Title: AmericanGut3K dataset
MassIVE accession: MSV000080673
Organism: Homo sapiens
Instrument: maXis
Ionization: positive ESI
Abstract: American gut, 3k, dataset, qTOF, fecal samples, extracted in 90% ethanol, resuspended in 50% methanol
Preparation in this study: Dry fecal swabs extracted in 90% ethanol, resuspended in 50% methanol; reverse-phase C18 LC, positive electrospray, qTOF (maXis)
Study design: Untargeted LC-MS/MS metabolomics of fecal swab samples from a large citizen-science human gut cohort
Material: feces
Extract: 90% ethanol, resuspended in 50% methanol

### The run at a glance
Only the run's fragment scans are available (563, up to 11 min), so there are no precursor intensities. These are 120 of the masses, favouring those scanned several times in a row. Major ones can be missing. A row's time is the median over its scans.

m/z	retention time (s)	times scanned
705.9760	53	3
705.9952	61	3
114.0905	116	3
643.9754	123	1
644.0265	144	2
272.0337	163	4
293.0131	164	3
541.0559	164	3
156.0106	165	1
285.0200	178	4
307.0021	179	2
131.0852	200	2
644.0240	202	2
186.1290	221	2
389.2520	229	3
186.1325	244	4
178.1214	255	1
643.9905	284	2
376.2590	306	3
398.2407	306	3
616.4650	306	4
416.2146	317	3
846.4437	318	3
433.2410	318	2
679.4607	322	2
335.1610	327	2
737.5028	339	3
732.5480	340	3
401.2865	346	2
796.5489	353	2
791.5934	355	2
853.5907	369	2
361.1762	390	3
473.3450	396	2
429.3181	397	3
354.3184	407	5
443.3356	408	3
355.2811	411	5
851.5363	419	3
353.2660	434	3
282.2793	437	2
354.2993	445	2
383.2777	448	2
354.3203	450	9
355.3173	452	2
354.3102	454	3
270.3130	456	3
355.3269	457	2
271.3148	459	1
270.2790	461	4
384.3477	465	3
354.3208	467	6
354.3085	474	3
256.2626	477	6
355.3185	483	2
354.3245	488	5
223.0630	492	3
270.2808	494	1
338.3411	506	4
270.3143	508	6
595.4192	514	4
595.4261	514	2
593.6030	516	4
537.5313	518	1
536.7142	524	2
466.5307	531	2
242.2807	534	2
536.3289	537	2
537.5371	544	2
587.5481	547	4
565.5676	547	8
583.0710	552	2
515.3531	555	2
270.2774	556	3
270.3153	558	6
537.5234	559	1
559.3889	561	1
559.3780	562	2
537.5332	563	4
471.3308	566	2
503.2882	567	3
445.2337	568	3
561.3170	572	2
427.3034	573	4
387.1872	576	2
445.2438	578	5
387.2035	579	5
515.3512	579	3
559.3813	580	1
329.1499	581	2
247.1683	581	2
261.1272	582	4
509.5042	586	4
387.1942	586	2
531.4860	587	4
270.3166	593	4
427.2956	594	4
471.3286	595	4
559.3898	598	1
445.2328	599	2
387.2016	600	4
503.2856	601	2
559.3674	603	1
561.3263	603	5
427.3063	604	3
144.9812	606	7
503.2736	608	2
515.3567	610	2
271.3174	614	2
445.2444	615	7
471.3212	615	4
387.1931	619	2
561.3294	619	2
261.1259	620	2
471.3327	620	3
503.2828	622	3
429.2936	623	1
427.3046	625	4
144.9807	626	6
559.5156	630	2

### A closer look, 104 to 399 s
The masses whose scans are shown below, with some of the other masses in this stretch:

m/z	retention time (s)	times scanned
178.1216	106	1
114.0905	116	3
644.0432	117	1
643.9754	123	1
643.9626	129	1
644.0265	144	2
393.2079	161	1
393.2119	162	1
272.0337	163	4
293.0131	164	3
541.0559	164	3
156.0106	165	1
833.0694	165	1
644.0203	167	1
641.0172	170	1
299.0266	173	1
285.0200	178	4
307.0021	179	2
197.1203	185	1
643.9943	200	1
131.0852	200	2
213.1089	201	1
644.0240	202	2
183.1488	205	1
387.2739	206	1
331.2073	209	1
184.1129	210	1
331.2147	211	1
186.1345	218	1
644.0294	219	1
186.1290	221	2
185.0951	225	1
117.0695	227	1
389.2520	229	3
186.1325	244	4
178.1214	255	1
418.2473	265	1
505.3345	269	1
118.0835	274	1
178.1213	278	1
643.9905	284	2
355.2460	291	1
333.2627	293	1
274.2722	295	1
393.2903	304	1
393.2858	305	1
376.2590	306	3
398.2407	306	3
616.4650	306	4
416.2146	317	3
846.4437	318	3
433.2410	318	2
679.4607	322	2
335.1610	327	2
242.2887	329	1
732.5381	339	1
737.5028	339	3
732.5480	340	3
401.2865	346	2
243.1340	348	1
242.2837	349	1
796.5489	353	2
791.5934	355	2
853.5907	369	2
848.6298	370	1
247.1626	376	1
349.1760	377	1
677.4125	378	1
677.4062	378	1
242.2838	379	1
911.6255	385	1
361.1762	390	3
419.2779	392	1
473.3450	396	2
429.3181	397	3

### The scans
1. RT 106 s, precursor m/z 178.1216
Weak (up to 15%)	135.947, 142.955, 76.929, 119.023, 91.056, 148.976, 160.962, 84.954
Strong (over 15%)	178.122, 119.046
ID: Composition C11H16NO+; not identified further. A better scan would help confirm this.

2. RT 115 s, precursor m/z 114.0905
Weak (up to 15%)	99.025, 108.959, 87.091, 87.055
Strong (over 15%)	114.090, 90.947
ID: Composition C6H12NO+; not identified further. A better scan would help confirm this.

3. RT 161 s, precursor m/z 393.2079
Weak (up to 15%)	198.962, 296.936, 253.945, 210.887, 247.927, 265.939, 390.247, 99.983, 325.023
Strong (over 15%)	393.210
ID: Best ion formula, uncertain: C16H34NaO9+. This ion alone may not settle the call.

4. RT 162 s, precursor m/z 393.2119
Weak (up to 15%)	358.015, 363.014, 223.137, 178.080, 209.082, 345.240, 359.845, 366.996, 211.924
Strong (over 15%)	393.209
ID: Best ion formula, uncertain: C16H34NaO9+. This ion alone may not settle the call.

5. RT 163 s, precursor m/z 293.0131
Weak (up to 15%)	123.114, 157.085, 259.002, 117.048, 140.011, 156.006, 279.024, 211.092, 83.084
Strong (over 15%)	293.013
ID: Best ion formula, uncertain: C9H10N4NaO2S2+. This ion alone may not settle the call.

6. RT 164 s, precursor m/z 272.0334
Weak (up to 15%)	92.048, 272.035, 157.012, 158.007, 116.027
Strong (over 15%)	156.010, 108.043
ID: Candidate ion formulas, none certain: C9H10N3O5S+ 0.59. The first would be C9H9N3O5S as [M+H]+. If C9H10N3O5S+: assigned ions: 156.010 C6H6NO2S+, 116.027 C3H6N3S+.

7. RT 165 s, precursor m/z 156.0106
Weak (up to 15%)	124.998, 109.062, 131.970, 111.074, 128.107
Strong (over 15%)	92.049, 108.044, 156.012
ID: [M+H-H2O]+ of C6H7NO3S, probably Sulfanilic acid, Nc1ccc(S(=O)(=O)O)cc1. A better scan would help confirm this. Estimated probability 0.76.
Structure candidates for C6H7NO3S [M+H-H2O]+, most likely first: Sulfanilic acid, Nc1ccc(S(=O)(=O)O)cc1: 76%; not listed: 24%
Peak assignments: 156.012 C6H6NO2S+ precursor; 108.044 C6H6NO+ loss of OS; 92.049 C6H6N+ loss of O2S

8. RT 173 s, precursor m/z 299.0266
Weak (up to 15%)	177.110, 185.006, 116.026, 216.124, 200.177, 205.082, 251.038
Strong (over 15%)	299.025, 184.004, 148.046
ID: Best ion formula, uncertain: C10H11N4O3S2+. A better scan would help confirm this.

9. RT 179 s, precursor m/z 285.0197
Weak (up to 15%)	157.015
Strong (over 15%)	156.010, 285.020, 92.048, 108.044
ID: C10H9ClN4O2S, seen as [M+H]+. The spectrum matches Sulfachloropyridazine, Nc1ccc(S(=O)(=O)Nc2ccc(Cl)nn2)cc1 (MSI level 2). The spectrum does not separate it from Sulfaclozine (Nc1ccc(S(=O)(=O)Nc2cncc(Cl)n2)cc1). Belongs to Benzenoids > Benzene and substituted derivatives.
Peak assignments: 285.020 C10H10ClN4O2S+ precursor; 156.010 C6H6NO2S+ loss of C4H4ClN3; 108.044 C6H6NO+ loss of C4H4ClN3OS; 92.048 C6H6N+ loss of C4H4ClN3O2S

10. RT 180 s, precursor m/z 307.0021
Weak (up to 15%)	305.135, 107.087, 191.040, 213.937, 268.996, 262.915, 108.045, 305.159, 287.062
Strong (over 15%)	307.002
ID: Appears at about the same time as scan 9, and together they fit one molecule, C10H9ClN4O2S, as [M+H]+ there and [M+Na]+ here. That would make the ion C10H9ClN4NaO2S+.

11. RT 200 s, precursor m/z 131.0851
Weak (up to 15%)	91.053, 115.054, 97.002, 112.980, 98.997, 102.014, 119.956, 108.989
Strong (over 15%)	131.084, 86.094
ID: Best ion formula, uncertain: C10H11+. A better scan would help confirm this.

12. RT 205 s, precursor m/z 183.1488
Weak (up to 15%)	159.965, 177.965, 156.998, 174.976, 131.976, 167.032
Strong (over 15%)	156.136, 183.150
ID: Composition C10H19N2O+; not identified further. A better scan would help confirm this. Much of the strong signal is not assigned to this ion.

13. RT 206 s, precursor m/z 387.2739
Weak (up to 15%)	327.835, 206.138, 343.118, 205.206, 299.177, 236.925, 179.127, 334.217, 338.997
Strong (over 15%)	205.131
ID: Best ion formula, uncertain: C20H36N4NaO2+. A better scan would help confirm this. Estimated probability 0.88.
Peak assignments: 205.131 C10H18N2NaO+ loss of C10H18N2O; 179.127 C7H16N4Na+

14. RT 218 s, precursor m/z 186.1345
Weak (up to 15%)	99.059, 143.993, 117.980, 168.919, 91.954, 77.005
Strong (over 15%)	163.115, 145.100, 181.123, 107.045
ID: No confident match or formula.

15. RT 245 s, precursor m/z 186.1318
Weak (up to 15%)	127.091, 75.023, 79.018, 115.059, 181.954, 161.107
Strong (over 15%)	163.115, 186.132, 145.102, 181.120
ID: No annotation.

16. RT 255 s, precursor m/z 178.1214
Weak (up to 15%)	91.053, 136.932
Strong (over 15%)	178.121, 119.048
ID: Composition C11H16NO+; not identified further. A better scan would help confirm this. Estimated probability 0.95.
Structure candidates for C11H16NO [M]+, most likely first: (2-formylphenyl)methyl-trimethylazanium, C[N+](C)(C)Cc1ccccc1C=O: 22%; [(E)-2-(4-hydroxyphenyl)ethenyl]-trimethylazanium, C[N+](C)(C)C=Cc1ccc(O)cc1: 6%; trimethyl(phenacyl)azanium, C[N+](C)(C)CC(=O)c1ccccc1: 5%; trimethyl-(4-methylbenzoyl)azanium, Cc1ccc(C(=O)[N+](C)(C)C)cc1: 4%; not listed: 63%
Peak assignments: 178.121 C11H16NO+ precursor; 119.048 C8H7O+ loss of C3H9N

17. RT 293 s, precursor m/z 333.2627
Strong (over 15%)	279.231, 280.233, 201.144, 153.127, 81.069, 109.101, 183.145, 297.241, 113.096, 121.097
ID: Best ion formula, uncertain: C18H37O5+. Estimated probability 0.59.
Structure candidates for C18H36O5 [M+H]+, most likely first: Isophloionolic acid, O=C(O)CCCCCCCC(O)C(O)CCCCCCCCO: 4%; 9,10,12-trihydroxyoctadecanoic acid, CCCCCCC(O)CC(O)C(O)CCCCCCCC(=O)O: 4%; 9,10,13-trihydroxystearic acid, CCCCCC(O)CCC(O)C(O)CCCCCCCC(=O)O: 4%; 10,13,16-trihydroxyoctadecanoic acid, CCC(O)CCC(O)CCC(O)CCCCCCCCC(=O)O: 3%; not listed: 85%
Peak assignments: 297.241 C18H33O3+ loss of 2 H2O; 279.231 C18H31O2+ loss of 3 H2O; 153.127 C10H17O+; 113.096 C7H13O+; 109.101 C8H13+; 81.069 C6H9+

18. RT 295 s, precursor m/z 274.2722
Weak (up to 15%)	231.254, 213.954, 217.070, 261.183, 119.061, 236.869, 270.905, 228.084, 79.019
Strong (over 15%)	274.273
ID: Best ion formula, uncertain: C16H36NO2+. A better scan would help confirm this.

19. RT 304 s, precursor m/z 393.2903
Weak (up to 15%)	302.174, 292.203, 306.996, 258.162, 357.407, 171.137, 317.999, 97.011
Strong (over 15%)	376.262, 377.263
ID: Precursor loses NH3 to 376.262. Candidate ion formulas, none certain: C26H37N2O+ 0.23.

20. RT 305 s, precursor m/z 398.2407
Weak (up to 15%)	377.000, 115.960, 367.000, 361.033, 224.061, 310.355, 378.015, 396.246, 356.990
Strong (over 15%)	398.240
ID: Best ion formula, uncertain: C21H33N3NaO3+. This ion alone may not settle the call.

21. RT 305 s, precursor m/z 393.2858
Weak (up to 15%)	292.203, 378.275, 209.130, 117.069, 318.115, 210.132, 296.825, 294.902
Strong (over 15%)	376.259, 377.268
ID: Best ion formula, uncertain: C21H37N4O3+. Estimated probability 0.83.
Peak assignments: 377.268 C21H35N3O3+•; 376.259 C21H34N3O3+ loss of NH3; 117.069 C9H9+

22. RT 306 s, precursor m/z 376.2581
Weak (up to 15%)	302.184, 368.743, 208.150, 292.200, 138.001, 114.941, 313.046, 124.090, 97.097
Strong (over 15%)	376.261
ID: Best ion formula, uncertain: C21H34N3O3+. This ion alone may not settle the call.

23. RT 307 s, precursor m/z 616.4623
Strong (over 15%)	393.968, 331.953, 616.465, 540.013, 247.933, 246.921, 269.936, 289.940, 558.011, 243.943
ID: Best ion formula, uncertain: C30H66NO11+. A better scan would help confirm this. Much of the strong signal is not assigned to this ion.

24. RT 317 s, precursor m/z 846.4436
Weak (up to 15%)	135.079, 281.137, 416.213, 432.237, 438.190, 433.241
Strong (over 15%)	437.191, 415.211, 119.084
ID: Best ion formula, uncertain: C48H64NO12+. This ion alone may not settle the call. Estimated probability 0.72.
Peak assignments: 438.190 C25H28NO6+; 437.191 C33H25O+; 433.241 C21H37O9+; 432.237 C24H34NO6+; 415.211 C24H31O6+; 281.137 C15H21O5+

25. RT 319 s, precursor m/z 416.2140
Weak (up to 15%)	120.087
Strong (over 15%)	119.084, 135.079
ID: Best ion formula, uncertain: C17H30N5O7+. This spectrum alone may not be enough to confirm it. Estimated probability 0.54.
Peak assignments: 135.079 C7H9N3+•; 119.084 C9H11+

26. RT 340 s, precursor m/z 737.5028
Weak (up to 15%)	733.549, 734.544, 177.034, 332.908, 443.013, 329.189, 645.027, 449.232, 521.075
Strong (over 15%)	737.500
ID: Best ion formula, uncertain: C36H74NaO13+. This ion alone may not settle the call.

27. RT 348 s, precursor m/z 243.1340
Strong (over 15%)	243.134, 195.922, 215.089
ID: Best ion formula, uncertain: C14H20NaO2+. A better scan would help confirm this.

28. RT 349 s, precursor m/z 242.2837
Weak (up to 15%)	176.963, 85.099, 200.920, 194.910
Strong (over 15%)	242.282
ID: Composition C16H36N+; not identified further.

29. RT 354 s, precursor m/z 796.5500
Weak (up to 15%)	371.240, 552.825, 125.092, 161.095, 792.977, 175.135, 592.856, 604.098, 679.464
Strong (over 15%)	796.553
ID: Best ion formula, uncertain: C42H80NNaO9P+. This ion alone may not settle the call.

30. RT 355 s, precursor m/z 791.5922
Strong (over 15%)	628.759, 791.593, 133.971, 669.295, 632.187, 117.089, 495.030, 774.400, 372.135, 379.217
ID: Best ion formula, uncertain: C42H84N2O9P+. A better scan would help confirm this.

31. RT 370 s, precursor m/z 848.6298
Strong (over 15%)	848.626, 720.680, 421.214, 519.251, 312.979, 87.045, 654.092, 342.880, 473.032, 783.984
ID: Best ion formula, uncertain: C42H90NO15+. A better scan would help confirm this. Much of the strong signal is not assigned to this ion.

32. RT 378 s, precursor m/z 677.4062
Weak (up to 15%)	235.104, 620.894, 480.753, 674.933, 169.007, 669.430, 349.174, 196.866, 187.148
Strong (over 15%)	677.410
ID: Best ion formula, uncertain: C34H61O13+. A better scan would help confirm this.

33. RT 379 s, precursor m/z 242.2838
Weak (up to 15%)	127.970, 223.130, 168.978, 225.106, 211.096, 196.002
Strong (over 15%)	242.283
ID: Best ion formula, uncertain: C16H36N+.

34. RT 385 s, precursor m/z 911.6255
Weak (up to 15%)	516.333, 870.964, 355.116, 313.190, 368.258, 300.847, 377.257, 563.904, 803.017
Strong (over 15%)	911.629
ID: Best ion formula, uncertain: C45H92NaO16+. This ion alone may not settle the call.

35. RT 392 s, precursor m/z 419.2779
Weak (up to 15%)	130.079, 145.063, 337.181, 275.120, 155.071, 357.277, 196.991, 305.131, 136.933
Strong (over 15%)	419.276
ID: Best ion formula, uncertain: C25H39O5+. A better scan would help confirm this.

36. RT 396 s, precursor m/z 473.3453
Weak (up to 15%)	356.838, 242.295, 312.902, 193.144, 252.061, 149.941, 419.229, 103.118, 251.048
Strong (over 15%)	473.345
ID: Best ion formula, uncertain: C24H50NaO7+. This ion alone may not settle the call.

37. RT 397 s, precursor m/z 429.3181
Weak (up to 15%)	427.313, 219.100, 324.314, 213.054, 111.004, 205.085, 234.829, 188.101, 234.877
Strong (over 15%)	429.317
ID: Best ion formula, uncertain: C24H45O6+. A better scan would help confirm this.

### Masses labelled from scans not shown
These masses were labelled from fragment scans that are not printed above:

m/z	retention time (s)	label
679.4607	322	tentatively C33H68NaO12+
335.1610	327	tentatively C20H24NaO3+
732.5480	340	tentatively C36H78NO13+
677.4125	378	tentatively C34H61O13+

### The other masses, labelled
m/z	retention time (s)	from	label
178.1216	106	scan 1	probably C11H16NO+
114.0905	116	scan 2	probably C6H12NO+
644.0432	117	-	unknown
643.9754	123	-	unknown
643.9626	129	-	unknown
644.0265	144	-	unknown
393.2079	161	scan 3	tentatively C16H34NaO9+
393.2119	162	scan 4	tentatively C16H34NaO9+
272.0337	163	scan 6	unknown
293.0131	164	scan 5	tentatively C9H10N4NaO2S2+
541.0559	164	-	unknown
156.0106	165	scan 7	likely Sulfanilic acid, C6H7NO3S [M+H-H2O]+, usually a lab contaminant
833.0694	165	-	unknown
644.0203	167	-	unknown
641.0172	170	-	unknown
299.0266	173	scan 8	tentatively C10H11N4O3S2+
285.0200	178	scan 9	putatively Sulfachloropyridazine or an isomer, C10H9ClN4O2S [M+H]+, often an added standard
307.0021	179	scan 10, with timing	probably [M+Na]+ of the molecule that gives 285.0200 (putatively Sulfachloropyridazine or an isomer), often an added standard
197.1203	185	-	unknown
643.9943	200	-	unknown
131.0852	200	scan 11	tentatively C10H11+
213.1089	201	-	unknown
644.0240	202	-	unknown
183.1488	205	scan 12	probably C10H19N2O+ (the spectrum may be mixed)
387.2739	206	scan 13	tentatively C20H36N4NaO2+
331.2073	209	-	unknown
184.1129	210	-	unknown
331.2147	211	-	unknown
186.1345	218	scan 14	unknown
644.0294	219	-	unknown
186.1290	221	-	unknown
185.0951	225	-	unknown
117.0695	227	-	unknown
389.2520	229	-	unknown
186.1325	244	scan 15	unknown
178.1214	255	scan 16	probably C11H16NO+
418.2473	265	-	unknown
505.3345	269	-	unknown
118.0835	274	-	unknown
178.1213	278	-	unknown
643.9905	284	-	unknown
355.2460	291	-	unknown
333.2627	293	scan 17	tentatively C18H37O5+
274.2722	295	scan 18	tentatively C16H36NO2+
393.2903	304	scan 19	unknown
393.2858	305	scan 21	tentatively C21H37N4O3+
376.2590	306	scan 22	tentatively C21H34N3O3+
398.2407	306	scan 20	tentatively C21H33N3NaO3+
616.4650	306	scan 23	tentatively C30H66NO11+ (the spectrum may be mixed)
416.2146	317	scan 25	tentatively C17H30N5O7+
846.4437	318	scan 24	tentatively C48H64NO12+
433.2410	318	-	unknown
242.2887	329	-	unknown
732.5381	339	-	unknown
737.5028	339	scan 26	tentatively C36H74NaO13+
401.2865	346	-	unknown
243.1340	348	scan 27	tentatively C14H20NaO2+
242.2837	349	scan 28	probably C16H36N+
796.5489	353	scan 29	tentatively C42H80NNaO9P+
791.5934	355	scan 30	tentatively C42H84N2O9P+
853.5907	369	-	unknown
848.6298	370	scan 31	tentatively C42H90NO15+ (the spectrum may be mixed)
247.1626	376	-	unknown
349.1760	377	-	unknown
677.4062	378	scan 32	tentatively C34H61O13+
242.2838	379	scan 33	tentatively C16H36N+
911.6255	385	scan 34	tentatively C45H92NaO16+
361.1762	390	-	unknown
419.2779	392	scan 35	tentatively C25H39O5+
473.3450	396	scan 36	tentatively C24H50NaO7+
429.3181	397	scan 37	tentatively C24H45O6+

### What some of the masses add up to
- At 178 s, 2 masses probably come from one molecule, putatively Sulfachloropyridazine or an isomer (C10H9ClN4O2S), often an added standard: 285.0200 [M+H]+ and 307.0021 [M+Na]+.